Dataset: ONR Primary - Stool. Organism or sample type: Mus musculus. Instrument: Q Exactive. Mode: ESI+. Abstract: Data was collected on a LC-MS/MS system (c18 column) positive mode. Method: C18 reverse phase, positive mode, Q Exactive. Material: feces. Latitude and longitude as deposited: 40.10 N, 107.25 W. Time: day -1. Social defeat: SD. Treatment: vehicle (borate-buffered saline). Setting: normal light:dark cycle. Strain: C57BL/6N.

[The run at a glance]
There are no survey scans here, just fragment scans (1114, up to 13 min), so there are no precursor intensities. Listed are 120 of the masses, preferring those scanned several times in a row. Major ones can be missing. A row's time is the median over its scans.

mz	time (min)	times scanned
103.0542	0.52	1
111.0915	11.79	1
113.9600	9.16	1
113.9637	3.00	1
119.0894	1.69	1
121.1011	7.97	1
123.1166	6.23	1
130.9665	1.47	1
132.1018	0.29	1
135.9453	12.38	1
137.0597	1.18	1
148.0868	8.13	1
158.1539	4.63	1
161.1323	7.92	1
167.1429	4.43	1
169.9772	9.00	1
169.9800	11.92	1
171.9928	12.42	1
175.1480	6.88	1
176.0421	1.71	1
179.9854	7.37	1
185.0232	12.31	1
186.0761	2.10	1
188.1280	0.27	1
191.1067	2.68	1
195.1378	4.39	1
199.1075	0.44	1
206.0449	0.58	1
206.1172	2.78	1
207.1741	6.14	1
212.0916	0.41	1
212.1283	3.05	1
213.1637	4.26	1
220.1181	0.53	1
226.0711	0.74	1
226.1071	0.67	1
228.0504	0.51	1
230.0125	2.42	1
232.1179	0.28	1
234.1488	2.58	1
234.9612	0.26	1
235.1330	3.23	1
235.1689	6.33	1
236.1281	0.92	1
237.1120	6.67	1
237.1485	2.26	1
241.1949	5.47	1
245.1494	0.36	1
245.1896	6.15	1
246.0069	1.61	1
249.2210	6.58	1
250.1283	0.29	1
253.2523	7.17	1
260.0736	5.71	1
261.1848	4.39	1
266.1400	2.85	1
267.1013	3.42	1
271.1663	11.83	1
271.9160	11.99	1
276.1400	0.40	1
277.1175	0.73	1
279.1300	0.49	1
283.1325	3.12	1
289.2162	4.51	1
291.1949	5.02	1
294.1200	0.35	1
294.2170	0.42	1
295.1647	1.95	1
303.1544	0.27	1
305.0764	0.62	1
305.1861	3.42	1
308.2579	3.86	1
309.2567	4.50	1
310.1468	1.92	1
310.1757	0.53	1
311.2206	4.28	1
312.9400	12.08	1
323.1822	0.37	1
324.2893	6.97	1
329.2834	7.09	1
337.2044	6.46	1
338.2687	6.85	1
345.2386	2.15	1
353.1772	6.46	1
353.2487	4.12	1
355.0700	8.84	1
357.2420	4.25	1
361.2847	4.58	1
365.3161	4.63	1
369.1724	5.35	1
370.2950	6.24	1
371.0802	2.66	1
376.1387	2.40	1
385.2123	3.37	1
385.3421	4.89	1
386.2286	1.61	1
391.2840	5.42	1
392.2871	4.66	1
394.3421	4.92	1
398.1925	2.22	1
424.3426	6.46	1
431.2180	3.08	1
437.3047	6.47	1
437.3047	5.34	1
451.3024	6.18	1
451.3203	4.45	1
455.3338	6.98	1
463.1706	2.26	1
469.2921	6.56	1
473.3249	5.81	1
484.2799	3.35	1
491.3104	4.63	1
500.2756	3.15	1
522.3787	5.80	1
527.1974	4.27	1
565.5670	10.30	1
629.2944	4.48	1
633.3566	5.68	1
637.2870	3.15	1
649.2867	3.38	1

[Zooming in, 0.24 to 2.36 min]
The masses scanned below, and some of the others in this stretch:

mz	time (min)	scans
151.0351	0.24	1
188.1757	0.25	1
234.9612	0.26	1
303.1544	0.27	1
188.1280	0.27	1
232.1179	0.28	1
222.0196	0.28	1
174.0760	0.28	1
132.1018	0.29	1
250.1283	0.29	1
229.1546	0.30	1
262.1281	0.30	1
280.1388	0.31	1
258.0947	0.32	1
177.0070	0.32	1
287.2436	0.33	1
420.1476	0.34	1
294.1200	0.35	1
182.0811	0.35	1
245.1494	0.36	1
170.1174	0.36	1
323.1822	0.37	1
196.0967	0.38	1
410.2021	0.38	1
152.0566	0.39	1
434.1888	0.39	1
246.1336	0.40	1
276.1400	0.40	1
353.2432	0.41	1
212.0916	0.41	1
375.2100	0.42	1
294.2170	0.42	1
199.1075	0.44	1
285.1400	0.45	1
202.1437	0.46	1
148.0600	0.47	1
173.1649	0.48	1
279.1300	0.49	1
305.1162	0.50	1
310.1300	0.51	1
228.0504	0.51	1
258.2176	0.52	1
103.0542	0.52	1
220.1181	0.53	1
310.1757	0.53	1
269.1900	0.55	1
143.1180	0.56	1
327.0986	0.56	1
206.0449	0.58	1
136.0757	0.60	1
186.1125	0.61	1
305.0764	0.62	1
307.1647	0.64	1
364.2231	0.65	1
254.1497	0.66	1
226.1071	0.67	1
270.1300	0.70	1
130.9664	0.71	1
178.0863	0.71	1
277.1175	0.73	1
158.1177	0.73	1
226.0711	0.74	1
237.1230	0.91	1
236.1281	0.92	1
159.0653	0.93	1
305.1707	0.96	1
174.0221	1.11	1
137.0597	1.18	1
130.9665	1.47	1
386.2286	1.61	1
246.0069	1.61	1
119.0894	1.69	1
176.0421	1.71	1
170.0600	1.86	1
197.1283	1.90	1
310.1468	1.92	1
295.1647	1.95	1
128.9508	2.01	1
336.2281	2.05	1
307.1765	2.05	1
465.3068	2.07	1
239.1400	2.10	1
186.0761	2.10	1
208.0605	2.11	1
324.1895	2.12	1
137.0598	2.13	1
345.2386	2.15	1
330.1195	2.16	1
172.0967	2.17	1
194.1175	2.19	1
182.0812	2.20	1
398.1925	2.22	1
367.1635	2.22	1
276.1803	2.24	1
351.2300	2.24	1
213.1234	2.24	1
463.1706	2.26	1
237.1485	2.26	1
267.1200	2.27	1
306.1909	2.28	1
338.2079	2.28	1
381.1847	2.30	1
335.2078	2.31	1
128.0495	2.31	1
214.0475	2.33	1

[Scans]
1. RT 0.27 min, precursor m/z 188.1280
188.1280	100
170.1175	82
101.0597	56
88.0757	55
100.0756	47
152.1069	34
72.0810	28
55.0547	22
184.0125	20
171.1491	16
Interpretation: Likely formula C9H17NO3 ([M+H]+, ion C9H18NO3+). Confidence 0.83.
Annotated peaks: m/z 55.0547 C4H7+; m/z 72.0810 C4H10N+; m/z 88.0757 C4H10NO+; m/z 100.0756 C5H10NO+; m/z 101.0597 C5H9O2+; m/z 152.1069 C9H14NO+; m/z 170.1175 C9H16NO2+; m/z 188.1280 precursor

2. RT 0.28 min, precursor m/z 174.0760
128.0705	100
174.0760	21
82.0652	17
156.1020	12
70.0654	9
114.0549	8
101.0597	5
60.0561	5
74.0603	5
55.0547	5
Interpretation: Likely formula C7H11NO4 ([M+H]+, ion C7H12NO4+). Confidence 0.95.
Candidates for C7H11NO4 [M+H]+, with the chance of each: 0.14 2,6-Piperidinedicarboxylic acid, O=C(O)C1CCCC(C(=O)O)N1; 0.86 something else
Annotated peaks: m/z 55.0547 C4H7+; m/z 70.0654 C4H8N+; m/z 74.0603 C3H8NO+; m/z 82.0652 C5H8N+; m/z 101.0597 C5H9O2+; m/z 114.0549 C5H8NO2+; m/z 128.0705 C6H10NO2+; m/z 174.0760 precursor

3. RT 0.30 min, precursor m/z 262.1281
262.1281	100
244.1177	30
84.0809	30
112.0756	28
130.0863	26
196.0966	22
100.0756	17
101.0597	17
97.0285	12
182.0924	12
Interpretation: The ion is C11H20NO6+. Confidence 0.99.
Annotated peaks: m/z 84.0809 C5H10N+; m/z 97.0285 C5H5O2+; m/z 100.0756 C5H10NO+; m/z 101.0597 C5H9O2+; m/z 112.0756 C6H10NO+; m/z 130.0863 C6H12NO2+; m/z 196.0966 C10H14NO3+; m/z 244.1177 C11H18NO5+; m/z 262.1281 precursor

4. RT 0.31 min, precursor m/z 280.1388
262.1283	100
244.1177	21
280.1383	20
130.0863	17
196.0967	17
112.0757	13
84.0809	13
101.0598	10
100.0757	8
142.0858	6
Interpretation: Level 3: related to the [M+H]+ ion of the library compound, CC(CO)NC(C=O)C(O)C(O)C(O)CO, with +C2H2O (+42.0106 Da). Likely C11H21NO7, observed as [M+H]+. The scaffold is a hypothesis.
Annotated peaks: m/z 84.0809 C5H10N+; m/z 100.0757 C5H10NO+; m/z 112.0757 C6H10NO+; m/z 130.0863 C6H12NO2+; m/z 142.0858 C7H12NO2+; m/z 196.0967 C10H14NO3+; m/z 244.1177 C11H18NO5+; m/z 262.1283 C11H20NO6+; m/z 280.1383 precursor

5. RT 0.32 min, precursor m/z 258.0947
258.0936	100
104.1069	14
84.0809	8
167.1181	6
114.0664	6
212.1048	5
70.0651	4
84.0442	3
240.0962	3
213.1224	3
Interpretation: The ion is C9H17NNaO6+. Another ion of the same compound would help confirm this. Confidence 0.93.
Annotated peaks: m/z 70.0651 C4H8N+; m/z 84.0442 C4H6NO+; m/z 84.0809 C5H10N+; m/z 104.1069 C5H14NO+; m/z 258.0936 precursor

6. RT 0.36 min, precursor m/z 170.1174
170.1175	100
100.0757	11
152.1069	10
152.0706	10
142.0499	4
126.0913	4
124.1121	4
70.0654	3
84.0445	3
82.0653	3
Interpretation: The ion is C9H16NO2+. Confidence 0.99.
Annotated peaks: m/z 70.0654 C4H8N+; m/z 82.0653 C5H8N+; m/z 84.0445 C4H6NO+; m/z 100.0757 C5H10NO+; m/z 124.1121 C8H14N+; m/z 126.0913 C7H12NO+; m/z 152.1069 C9H14NO+; m/z 170.1175 precursor

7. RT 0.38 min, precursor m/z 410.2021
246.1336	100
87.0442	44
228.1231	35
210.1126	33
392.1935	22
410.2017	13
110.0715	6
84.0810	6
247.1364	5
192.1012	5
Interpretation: The ion is C17H32NO10+. Confidence 0.93.
Annotated peaks: m/z 84.0810 C5H10N+; m/z 87.0442 C4H7O2+; m/z 192.1012 C11H14NO2+; m/z 210.1126 C11H16NO3+; m/z 228.1231 C11H18NO4+; m/z 246.1336 C11H20NO5+; m/z 410.2017 precursor

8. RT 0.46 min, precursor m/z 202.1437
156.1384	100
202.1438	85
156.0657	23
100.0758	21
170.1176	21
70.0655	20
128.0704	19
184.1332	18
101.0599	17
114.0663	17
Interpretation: Likely formula C10H19NO3 ([M+H]+, ion C10H20NO3+). Confidence 0.93.
Candidates for C10H19NO3 [M+H]+, with the chance of each: 0.24 CC(=O)CC(C)NC(C(=O)O)C(C)C; 0.05 CCC(C)C(NC(C)C(C)=O)C(=O)O (in silico); 0.71 something else
Annotated peaks: m/z 70.0655 C4H8N+; m/z 100.0758 C5H10NO+; m/z 101.0599 C5H9O2+; m/z 128.0704 C6H10NO2+; m/z 156.1384 C9H18NO+; m/z 170.1176 C9H16NO2+; m/z 184.1332 C10H18NO2+; m/z 202.1438 precursor

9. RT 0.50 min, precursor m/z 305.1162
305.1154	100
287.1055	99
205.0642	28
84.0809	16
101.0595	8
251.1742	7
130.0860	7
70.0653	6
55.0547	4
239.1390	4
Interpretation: Precursor loses H2O to 287.1055. Tentative formulas, best first: C12H21N2O5S+, score 0.87. Top candidate: [M+H]+ of C12H20N2O5S. Assuming C12H21N2O5S+: peaks explained: 287.1055 C12H19N2O4S+, 205.0642 C7H13N2O3S+, 130.0860 C6H12NO2+, 101.0595 C5H9O2+, 84.0809 C5H10N+, 70.0653 C4H8N+.

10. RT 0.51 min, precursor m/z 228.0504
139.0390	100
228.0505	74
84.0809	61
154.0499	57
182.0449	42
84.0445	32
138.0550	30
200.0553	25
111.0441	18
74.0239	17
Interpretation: The ion is C9H10NO6+. Confidence 0.99.
Annotated peaks: m/z 74.0239 C2H4NO2+; m/z 84.0445 C4H6NO+; m/z 111.0441 C6H7O2+; m/z 138.0550 C7H8NO2+; m/z 139.0390 C7H7O3+; m/z 154.0499 C7H8NO3+; m/z 182.0449 C8H8NO4+; m/z 200.0553 C8H10NO5+; m/z 228.0505 precursor

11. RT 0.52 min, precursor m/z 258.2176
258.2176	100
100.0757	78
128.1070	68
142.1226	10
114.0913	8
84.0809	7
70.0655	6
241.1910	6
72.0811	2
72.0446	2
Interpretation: Likely formula C13H27N3O2 ([M+H]+, ion C13H28N3O2+). Confidence 0.86.
Candidates for C13H27N3O2 [M+H]+, with the chance of each: 0.12 CCCC(=O)NCCCCNCCCNC(C)=O (in silico); 0.07 CCCC(=O)NCCCNCCCCNC(C)=O (in silico); 0.81 something else
Annotated peaks: m/z 70.0655 C4H8N+; m/z 84.0809 C5H10N+; m/z 100.0757 C5H10NO+; m/z 114.0913 C6H12NO+; m/z 128.1070 C7H14NO+; m/z 142.1226 C8H16NO+; m/z 241.1910 C13H25N2O2+; m/z 258.2176 precursor

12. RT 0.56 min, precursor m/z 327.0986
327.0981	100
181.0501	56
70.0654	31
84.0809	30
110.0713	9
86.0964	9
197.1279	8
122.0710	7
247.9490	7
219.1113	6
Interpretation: Small ions: 122.0710 C6H8N3+, 110.0713 C5H8N3+, 86.0964 C5H12N+, 84.0809 C5H10N+, 70.0654 C4H8N+.

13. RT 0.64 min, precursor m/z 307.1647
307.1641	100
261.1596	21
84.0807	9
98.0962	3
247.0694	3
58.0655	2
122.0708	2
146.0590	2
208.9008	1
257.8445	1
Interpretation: Likely formula C16H22N2O4 ([M+H]+, ion C16H23N2O4+). Confidence 0.72.
Candidates for C16H22N2O4 [M+H]+, with the chance of each: 0.19 Metacytofilin, CNC1(CC(C)C)OC(=O)C(O)(Cc2ccccc2)NC1=O; 0.81 something else
Annotated peaks: m/z 58.0655 C3H8N+; m/z 84.0807 C5H10N+; m/z 98.0962 C6H12N+; m/z 261.1596 C15H21N2O2+; m/z 307.1641 precursor

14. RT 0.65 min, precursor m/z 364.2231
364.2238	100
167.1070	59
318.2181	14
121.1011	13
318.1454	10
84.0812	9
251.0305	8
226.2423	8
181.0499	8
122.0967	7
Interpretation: Best ion formula, uncertain: C19H30N3O4+. Confidence 0.63.
Annotated peaks: m/z 84.0812 C5H10N+; m/z 121.1011 C9H13+; m/z 122.0967 C8H12N+; m/z 167.1070 C10H15O2+; m/z 181.0499 C9H9O4+; m/z 318.2181 C18H28N3O2+; m/z 364.2238 precursor

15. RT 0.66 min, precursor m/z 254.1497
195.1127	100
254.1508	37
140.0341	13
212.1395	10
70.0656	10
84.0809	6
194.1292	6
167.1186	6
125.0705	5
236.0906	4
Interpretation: Likely formula C12H19N3O3 ([M+H]+, ion C12H20N3O3+). Confidence 0.95.
Candidates for C12H19N3O3 [M+H]+, with the chance of each: 0.22 CC(=O)NCCCC1NC(=O)C2CCCN2C1=O (in silico); 0.78 something else
Annotated peaks: m/z 70.0656 C4H8N+; m/z 84.0809 C5H10N+; m/z 125.0705 C6H9N2O+; m/z 140.0341 C6H6NO3+; m/z 167.1186 C9H15N2O+; m/z 194.1292 C10H16N3O+; m/z 195.1127 C10H15N2O2+; m/z 212.1395 C10H18N3O2+; m/z 254.1508 precursor

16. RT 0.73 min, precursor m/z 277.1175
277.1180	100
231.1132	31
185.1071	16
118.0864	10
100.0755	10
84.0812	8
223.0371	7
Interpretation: Likely formula C14H16N2O4 ([M+H]+, ion C14H17N2O4+). Confidence 0.86.
Annotated peaks: m/z 84.0812 C5H10N+; m/z 100.0755 C5H10NO+; m/z 118.0864 C5H12NO2+; m/z 185.1071 C12H13N2+; m/z 231.1132 C13H15N2O2+; m/z 277.1180 precursor

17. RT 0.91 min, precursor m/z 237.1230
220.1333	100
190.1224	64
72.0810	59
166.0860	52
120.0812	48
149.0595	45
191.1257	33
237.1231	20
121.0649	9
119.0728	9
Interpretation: Likely formula C12H16N2O3 ([M+H]+, ion C12H17N2O3+). Confidence 0.95.
Candidates for C12H16N2O3 [M+H]+, with the chance of each: 0.16 Ala-phe, CC(N)C(=O)NC(Cc1ccccc1)C(=O)O; 0.10 beta-Ala-Phe, NCCC(=O)NC(Cc1ccccc1)C(=O)O; 0.03 2-[[2-(methylamino)acetyl]amino]-3-phenylpropanoic acid, CNCC(=O)NC(Cc1ccccc1)C(=O)O (in silico); 0.71 something else
Annotated peaks: m/z 72.0810 C4H10N+; m/z 120.0812 C8H10N+; m/z 121.0649 C8H9O+; m/z 149.0595 C9H9O2+; m/z 166.0860 C9H12NO2+; m/z 237.1231 precursor

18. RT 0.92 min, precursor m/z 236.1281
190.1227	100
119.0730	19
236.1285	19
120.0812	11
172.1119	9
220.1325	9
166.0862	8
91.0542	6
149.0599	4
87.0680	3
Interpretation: Likely formula C13H17NO3 ([M+H]+, ion C13H18NO3+). Confidence 0.98.
Candidates for C13H17NO3 [M+H]+, with the chance of each: 0.19 CC(=O)C(C)NC(Cc1ccccc1)C(=O)O (in silico); 0.81 something else
Annotated peaks: m/z 91.0542 C7H7+; m/z 119.0730 C8H9N+•; m/z 120.0812 C8H10N+; m/z 166.0862 C9H12NO2+; m/z 172.1119 C12H14N+; m/z 190.1227 C12H16NO+; m/z 236.1285 precursor

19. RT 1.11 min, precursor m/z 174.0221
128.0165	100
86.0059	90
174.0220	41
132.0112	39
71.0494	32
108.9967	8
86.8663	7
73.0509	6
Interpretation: Likely formula C6H7NO3S ([M+H]+, ion C6H8NO3S+). Confidence 0.76.
Candidates for C6H7NO3S [M+H]+, with the chance of each: 0.21 CC(=O)C1=NC(C(=O)O)CS1 (in silico); 0.07 7-oxo-4-thia-1-azabicyclo[3.2.0]heptane-2-carboxylic acid, O=C(O)C1CSC2CC(=O)N21; 0.72 something else
Annotated peaks: m/z 71.0494 C4H7O+; m/z 86.0059 C3H4NS+; m/z 128.0165 C5H6NOS+; m/z 132.0112 C4H6NO2S+; m/z 174.0220 precursor

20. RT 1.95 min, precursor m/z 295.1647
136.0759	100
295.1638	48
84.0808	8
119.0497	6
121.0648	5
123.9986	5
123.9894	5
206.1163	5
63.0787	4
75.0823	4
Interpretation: [M+H]+ of C15H22N2O4: H-Tyr-Leu-OH, CC(C)CC(NC(=O)C(N)Cc1ccc(O)cc1)C(=O)O, or an isomer much like it. Confidence 0.91.
Candidates for C15H22N2O4 [M+H]+, with the chance of each: 0.39 H-Tyr-Leu-OH, CC(C)CC(NC(=O)C(N)Cc1ccc(O)cc1)C(=O)O; 0.09 H-Tyr-Ile-OH, CCC(C)C(NC(=O)C(N)Cc1ccc(O)cc1)C(=O)O; 0.52 something else
Annotated peaks: m/z 84.0808 C5H10N+; m/z 119.0497 C8H7O+; m/z 121.0648 C8H9O+; m/z 136.0759 C8H10NO+; m/z 295.1638 precursor

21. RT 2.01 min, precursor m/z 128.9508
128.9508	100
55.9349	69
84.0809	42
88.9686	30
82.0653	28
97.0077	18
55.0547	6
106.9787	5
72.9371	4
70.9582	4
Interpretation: Reads as inorganic or metal-containing ion. Confidence 0.80.

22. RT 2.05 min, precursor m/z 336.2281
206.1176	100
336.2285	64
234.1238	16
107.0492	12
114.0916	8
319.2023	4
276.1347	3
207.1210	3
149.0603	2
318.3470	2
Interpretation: Likely formula C18H29N3O3 ([M+H]+, ion C18H30N3O3+). Confidence 0.96.
Candidates for C18H29N3O3 [M+H]+, with the chance of each: 0.22 CC(=O)NCCCCNCCCNC(=O)CCc1ccc(O)cc1 (in silico); 0.78 something else
Annotated peaks: m/z 107.0492 C7H7O+; m/z 114.0916 C6H12NO+; m/z 206.1176 C12H16NO2+; m/z 234.1238 C12H16N3O2+; m/z 336.2285 precursor

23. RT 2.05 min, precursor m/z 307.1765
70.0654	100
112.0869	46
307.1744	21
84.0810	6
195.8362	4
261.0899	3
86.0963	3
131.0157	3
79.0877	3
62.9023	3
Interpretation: Best ion formula, uncertain: C15H23N4O3+. A better scan would help confirm this. Confidence 0.70.
Annotated peaks: m/z 70.0654 C4H8N+; m/z 84.0810 C5H10N+; m/z 112.0869 C5H10N3+; m/z 307.1744 precursor

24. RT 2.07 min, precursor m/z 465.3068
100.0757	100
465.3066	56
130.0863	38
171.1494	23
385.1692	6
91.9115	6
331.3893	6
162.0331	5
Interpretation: Likely formula C24H40N4O5 ([M+H]+, ion C24H41N4O5+). A better scan would help confirm this. Confidence 0.71.
Annotated peaks: m/z 100.0757 C5H10NO+; m/z 130.0863 C6H12NO2+; m/z 171.1494 C9H19N2O+; m/z 465.3066 precursor

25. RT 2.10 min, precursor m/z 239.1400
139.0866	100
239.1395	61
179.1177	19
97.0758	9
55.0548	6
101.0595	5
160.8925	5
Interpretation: Best ion formula, uncertain: C12H19N2O3+. A better scan would help confirm this. Confidence 0.51.
Annotated peaks: m/z 55.0548 C4H7+; m/z 97.0758 C5H9N2+; m/z 101.0595 C5H9O2+; m/z 139.0866 C7H11N2O+; m/z 179.1177 C10H15N2O+; m/z 239.1395 precursor

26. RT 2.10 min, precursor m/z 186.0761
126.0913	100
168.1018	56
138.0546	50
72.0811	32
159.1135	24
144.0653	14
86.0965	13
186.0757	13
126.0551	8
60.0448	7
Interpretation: Best ion formula, uncertain: C8H12NO4+. Confidence 0.65.
Annotated peaks: m/z 60.0448 C2H6NO+; m/z 72.0811 C4H10N+; m/z 86.0965 C5H12N+; m/z 126.0551 C6H8NO2+; m/z 138.0546 C7H8NO2+; m/z 144.0653 C6H10NO3+; m/z 186.0757 precursor

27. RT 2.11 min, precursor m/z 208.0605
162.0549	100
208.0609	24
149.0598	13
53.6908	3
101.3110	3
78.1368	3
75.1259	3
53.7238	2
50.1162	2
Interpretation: Best ion formula, uncertain: C10H10NO4+. Confidence 0.73.
Annotated peaks: m/z 149.0598 C9H9O2+; m/z 162.0549 C9H8NO2+; m/z 208.0609 precursor

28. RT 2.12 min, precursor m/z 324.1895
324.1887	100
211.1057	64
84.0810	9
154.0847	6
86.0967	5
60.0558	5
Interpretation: Best ion formula, uncertain: C14H27N3NaO4+. Confidence 0.74.
Annotated peaks: m/z 84.0810 C5H10N+; m/z 86.0967 C5H12N+; m/z 154.0847 C6H13NNaO2+; m/z 211.1057 C8H16N2NaO3+; m/z 324.1887 precursor

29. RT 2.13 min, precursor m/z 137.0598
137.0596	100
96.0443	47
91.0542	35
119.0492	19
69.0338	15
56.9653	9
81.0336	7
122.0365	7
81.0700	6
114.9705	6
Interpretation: The ion is C8H9O2+. A better scan would help confirm this. Confidence 0.98.
Annotated peaks: m/z 69.0338 C4H5O+; m/z 81.0336 C5H5O+; m/z 81.0700 C6H9+; m/z 91.0542 C7H7+; m/z 119.0492 C8H7O+; m/z 122.0365 C7H6O2+•; m/z 137.0596 precursor

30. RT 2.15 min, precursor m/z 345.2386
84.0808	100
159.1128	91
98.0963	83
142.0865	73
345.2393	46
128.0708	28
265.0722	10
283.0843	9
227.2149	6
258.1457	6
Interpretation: Likely formula C17H32N2O5 ([M+H]+, ion C17H33N2O5+). A better scan would help confirm this. Confidence 0.73.
Candidates for C17H32N2O5 [M+H]+, with the chance of each: 0.11 NCCCCC(NC(=O)CCCCCCCCCC(=O)O)C(=O)O (in silico); 0.89 something else
Annotated peaks: m/z 84.0808 C5H10N+; m/z 98.0963 C6H12N+; m/z 128.0708 C6H10NO2+; m/z 142.0865 C7H12NO2+; m/z 159.1128 C7H15N2O2+; m/z 345.2393 precursor

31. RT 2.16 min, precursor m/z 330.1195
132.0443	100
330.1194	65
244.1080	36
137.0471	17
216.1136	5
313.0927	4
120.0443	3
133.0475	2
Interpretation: Precursor ion composition C15H16N5O4+; no structure assigned.
Annotated peaks: m/z 132.0443 C8H6NO+; m/z 137.0471 C7H7NO2+•; m/z 216.1136 C12H14N3O+; m/z 244.1080 C13H14N3O2+; m/z 330.1194 precursor

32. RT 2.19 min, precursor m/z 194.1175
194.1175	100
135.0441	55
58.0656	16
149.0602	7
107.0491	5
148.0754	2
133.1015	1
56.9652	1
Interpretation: Tentatively (4-carboxyphenyl)methyl-trimethylazanium, C[N+](C)(C)Cc1ccc(C(=O)O)cc1 (C11H16NO2, [M]+). Confidence 0.56.
Candidates for C11H16NO2 [M]+, with the chance of each: 0.56 (4-carboxyphenyl)methyl-trimethylazanium, C[N+](C)(C)Cc1ccc(C(=O)O)cc1; 0.06 (3-carboxyphenyl)methyl-trimethylazanium, C[N+](C)(C)Cc1cccc(C(=O)O)c1; 0.38 something else
Annotated peaks: m/z 58.0656 C3H8N+; m/z 107.0491 C7H7O+; m/z 135.0441 C8H7O2+; m/z 149.0602 C9H9O2+; m/z 194.1175 precursor

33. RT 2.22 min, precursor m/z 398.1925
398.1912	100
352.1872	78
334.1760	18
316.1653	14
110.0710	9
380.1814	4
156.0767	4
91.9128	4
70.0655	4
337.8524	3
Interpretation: Best ion formula, uncertain: C18H28N3O7+. Confidence 0.64.
Annotated peaks: m/z 70.0655 C4H8N+; m/z 110.0710 C5H8N3+; m/z 156.0767 C6H10N3O2+; m/z 316.1653 C17H22N3O3+; m/z 334.1760 C17H24N3O4+; m/z 352.1872 C17H26N3O5+; m/z 380.1814 C18H26N3O6+; m/z 398.1912 precursor

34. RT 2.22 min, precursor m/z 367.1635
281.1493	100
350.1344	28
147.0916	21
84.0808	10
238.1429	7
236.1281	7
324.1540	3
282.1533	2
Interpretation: Small ions: 147.0916 C9H11N2+, 84.0808 C5H10N+. Tentative formulas, best first: C21H23N2O4+, score 0.49.

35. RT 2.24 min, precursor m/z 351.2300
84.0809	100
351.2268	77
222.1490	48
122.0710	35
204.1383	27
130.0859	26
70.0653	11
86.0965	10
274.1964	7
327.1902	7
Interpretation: Small ions: 122.0710 C6H8N3+, 86.0965 C5H12N+, 84.0809 C5H10N+, 70.0653 C4H8N+.

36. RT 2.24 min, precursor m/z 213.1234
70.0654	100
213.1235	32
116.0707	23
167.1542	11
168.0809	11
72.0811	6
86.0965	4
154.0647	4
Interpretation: [M+H]+ of C10H16N2O3; a weak lead is Pro-Pro, O=C(O)C1CCCN1C(=O)C1CCCN1 or something close to it. Confidence 0.59.
Annotated peaks: m/z 70.0654 C4H8N+; m/z 72.0811 C4H10N+; m/z 116.0707 C5H10NO2+; m/z 213.1235 precursor

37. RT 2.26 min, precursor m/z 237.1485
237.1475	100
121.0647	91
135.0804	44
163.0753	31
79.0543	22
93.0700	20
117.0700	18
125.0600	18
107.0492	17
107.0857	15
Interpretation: The ion is C14H21O3+. Confidence 1.00.
Annotated peaks: m/z 79.0543 C6H7+; m/z 93.0700 C7H9+; m/z 107.0492 C7H7O+; m/z 107.0857 C8H11+; m/z 117.0700 C9H9+; m/z 121.0647 C8H9O+; m/z 125.0600 C7H9O2+; m/z 135.0804 C9H11O+; m/z 163.0753 C10H11O2+; m/z 237.1475 precursor

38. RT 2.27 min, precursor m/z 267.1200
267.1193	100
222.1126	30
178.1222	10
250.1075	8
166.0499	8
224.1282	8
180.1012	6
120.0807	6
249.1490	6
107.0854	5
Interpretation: Small ions: 120.0807 C8H10N+, 107.0854 C8H11+.

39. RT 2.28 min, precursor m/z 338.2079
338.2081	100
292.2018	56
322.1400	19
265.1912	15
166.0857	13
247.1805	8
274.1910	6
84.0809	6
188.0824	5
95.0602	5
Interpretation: Best ion formula, uncertain: C17H28N3O4+. A better scan would help confirm this. Confidence 0.70.
Annotated peaks: m/z 84.0809 C5H10N+; m/z 95.0602 C5H7N2+; m/z 166.0857 C9H12NO2+; m/z 247.1805 C15H23N2O+; m/z 265.1912 C15H25N2O2+; m/z 274.1910 C16H24N3O+; m/z 292.2018 C16H26N3O2+; m/z 338.2081 precursor

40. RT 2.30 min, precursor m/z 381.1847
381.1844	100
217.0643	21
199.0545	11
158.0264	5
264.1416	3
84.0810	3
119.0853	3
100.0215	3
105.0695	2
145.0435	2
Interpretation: Small ions: 119.0853 C9H11+, 105.0695 C8H9+, 84.0810 C5H10N+. Tentative formulas, best first: C19H29N2O4S+, score 0.23.

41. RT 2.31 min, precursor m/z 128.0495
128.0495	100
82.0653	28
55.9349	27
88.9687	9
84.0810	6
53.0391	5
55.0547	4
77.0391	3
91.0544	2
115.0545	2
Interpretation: The ion is C9H6N+. Another ion of the same compound would help confirm this.

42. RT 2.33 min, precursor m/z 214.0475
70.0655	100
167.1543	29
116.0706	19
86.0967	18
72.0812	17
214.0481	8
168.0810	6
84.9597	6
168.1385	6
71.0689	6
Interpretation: Best ion formula, uncertain: C10H9NNaO3+. Another ion of the same compound would help confirm this.

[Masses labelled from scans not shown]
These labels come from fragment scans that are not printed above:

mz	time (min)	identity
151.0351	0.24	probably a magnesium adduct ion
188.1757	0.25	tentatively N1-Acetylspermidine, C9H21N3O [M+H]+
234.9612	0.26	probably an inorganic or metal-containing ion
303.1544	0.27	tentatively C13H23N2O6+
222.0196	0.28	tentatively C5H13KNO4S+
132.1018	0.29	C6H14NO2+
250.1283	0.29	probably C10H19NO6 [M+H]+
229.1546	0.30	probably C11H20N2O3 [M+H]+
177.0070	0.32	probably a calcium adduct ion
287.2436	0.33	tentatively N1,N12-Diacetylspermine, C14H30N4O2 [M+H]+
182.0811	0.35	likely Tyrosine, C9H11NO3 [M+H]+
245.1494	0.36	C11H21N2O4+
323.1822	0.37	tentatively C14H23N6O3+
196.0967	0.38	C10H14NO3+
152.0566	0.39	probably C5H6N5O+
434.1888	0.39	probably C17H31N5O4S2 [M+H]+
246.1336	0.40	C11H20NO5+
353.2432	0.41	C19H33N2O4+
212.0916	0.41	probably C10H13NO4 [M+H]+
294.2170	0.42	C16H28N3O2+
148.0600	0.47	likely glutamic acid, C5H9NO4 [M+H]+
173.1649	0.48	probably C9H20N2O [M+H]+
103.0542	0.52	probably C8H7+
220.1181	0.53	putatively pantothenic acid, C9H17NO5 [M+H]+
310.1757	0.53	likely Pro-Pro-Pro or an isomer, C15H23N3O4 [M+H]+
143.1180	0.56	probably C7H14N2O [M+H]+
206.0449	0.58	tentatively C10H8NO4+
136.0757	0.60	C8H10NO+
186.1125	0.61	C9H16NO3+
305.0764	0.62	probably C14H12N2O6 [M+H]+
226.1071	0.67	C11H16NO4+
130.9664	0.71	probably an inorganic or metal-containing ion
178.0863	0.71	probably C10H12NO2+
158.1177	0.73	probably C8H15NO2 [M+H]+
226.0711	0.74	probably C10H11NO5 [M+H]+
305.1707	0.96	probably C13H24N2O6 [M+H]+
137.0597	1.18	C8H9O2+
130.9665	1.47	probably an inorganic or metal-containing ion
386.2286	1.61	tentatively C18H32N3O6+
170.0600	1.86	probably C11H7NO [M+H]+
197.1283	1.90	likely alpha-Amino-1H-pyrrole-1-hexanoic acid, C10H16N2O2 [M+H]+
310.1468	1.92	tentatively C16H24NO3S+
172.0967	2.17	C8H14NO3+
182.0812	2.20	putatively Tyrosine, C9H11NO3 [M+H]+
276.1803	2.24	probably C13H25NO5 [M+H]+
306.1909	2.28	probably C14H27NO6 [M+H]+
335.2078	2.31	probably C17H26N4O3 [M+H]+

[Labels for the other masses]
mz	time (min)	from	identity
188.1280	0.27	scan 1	probably C9H17NO3 [M+H]+
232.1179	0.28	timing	probably [M+H-H2O]+ of the molecule that gives 250.1283 (C10H19NO6)
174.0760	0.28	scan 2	probably C7H11NO4 [M+H]+
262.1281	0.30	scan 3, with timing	probably [M+H-H2O]+ of the molecule that gives 280.1388 (C11H21NO7)
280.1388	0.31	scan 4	probably C11H21NO7 [M+H]+
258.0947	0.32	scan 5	probably C9H17NNaO6+
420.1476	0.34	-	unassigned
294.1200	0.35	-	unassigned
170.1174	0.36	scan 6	C9H16NO2+
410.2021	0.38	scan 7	C17H32NO10+
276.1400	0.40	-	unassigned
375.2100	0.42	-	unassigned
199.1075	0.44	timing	probably [M+NH4]+ of the molecule that gives 182.0811 (likely Tyrosine)
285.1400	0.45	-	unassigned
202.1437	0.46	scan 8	probably C10H19NO3 [M+H]+
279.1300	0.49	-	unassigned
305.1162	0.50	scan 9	unassigned
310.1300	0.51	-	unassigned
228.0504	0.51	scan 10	C9H10NO6+
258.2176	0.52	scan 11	probably C13H27N3O2 [M+H]+
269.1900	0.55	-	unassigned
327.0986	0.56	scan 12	unassigned
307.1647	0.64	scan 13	probably C16H22N2O4 [M+H]+
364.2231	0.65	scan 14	tentatively C19H30N3O4+
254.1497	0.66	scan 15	probably C12H19N3O3 [M+H]+
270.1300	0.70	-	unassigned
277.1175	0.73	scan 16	probably C14H16N2O4 [M+H]+
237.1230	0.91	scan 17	probably C12H16N2O3 [M+H]+
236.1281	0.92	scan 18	probably C13H17NO3 [M+H]+
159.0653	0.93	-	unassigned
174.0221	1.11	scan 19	probably C6H7NO3S [M+H]+
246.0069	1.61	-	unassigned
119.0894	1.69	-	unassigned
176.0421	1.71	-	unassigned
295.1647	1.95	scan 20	H-Tyr-Leu-OH or an isomer, C15H22N2O4 [M+H]+
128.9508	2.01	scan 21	probably an inorganic or metal-containing ion
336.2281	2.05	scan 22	probably C18H29N3O3 [M+H]+
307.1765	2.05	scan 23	tentatively C15H23N4O3+
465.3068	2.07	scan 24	probably C24H40N4O5 [M+H]+
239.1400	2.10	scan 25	tentatively C12H19N2O3+
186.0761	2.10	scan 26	tentatively C8H12NO4+
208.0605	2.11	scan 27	tentatively C10H10NO4+
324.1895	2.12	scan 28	tentatively C14H27N3NaO4+
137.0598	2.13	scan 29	probably C8H9O2+
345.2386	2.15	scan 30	probably C17H32N2O5 [M+H]+
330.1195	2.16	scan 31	C15H16N5O4+
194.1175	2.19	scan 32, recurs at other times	tentatively (4-carboxyphenyl)methyl-trimethylazanium, C11H16NO2 [M]+, usually a lab contaminant (perhaps background, or a peak's tail)
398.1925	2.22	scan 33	tentatively C18H28N3O7+
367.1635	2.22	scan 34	unassigned
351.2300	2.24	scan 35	unassigned
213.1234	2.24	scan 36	tentatively Pro-Pro or an isomer, C10H16N2O3 [M+H]+
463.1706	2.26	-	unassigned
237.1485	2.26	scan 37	C14H21O3+
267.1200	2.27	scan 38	unassigned
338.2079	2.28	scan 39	tentatively C17H28N3O4+
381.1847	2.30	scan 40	unassigned
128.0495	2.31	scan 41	probably C9H6N+
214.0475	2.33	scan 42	tentatively C10H9NNaO3+

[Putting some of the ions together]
- At 0.29 min, 2 masses probably come from one molecule, C10H19NO6: 250.1283 [M+H]+ and 232.1179 [M+H-H2O]+.
- At 0.31 min, 2 masses probably come from one molecule, C11H21NO7: 280.1388 [M+H]+ and 262.1281 [M+H-H2O]+.
- At 0.35 min, 2 masses probably come from one molecule, likely Tyrosine (C9H11NO3): 182.0811 [M+H]+ and 199.1075 [M+NH4]+.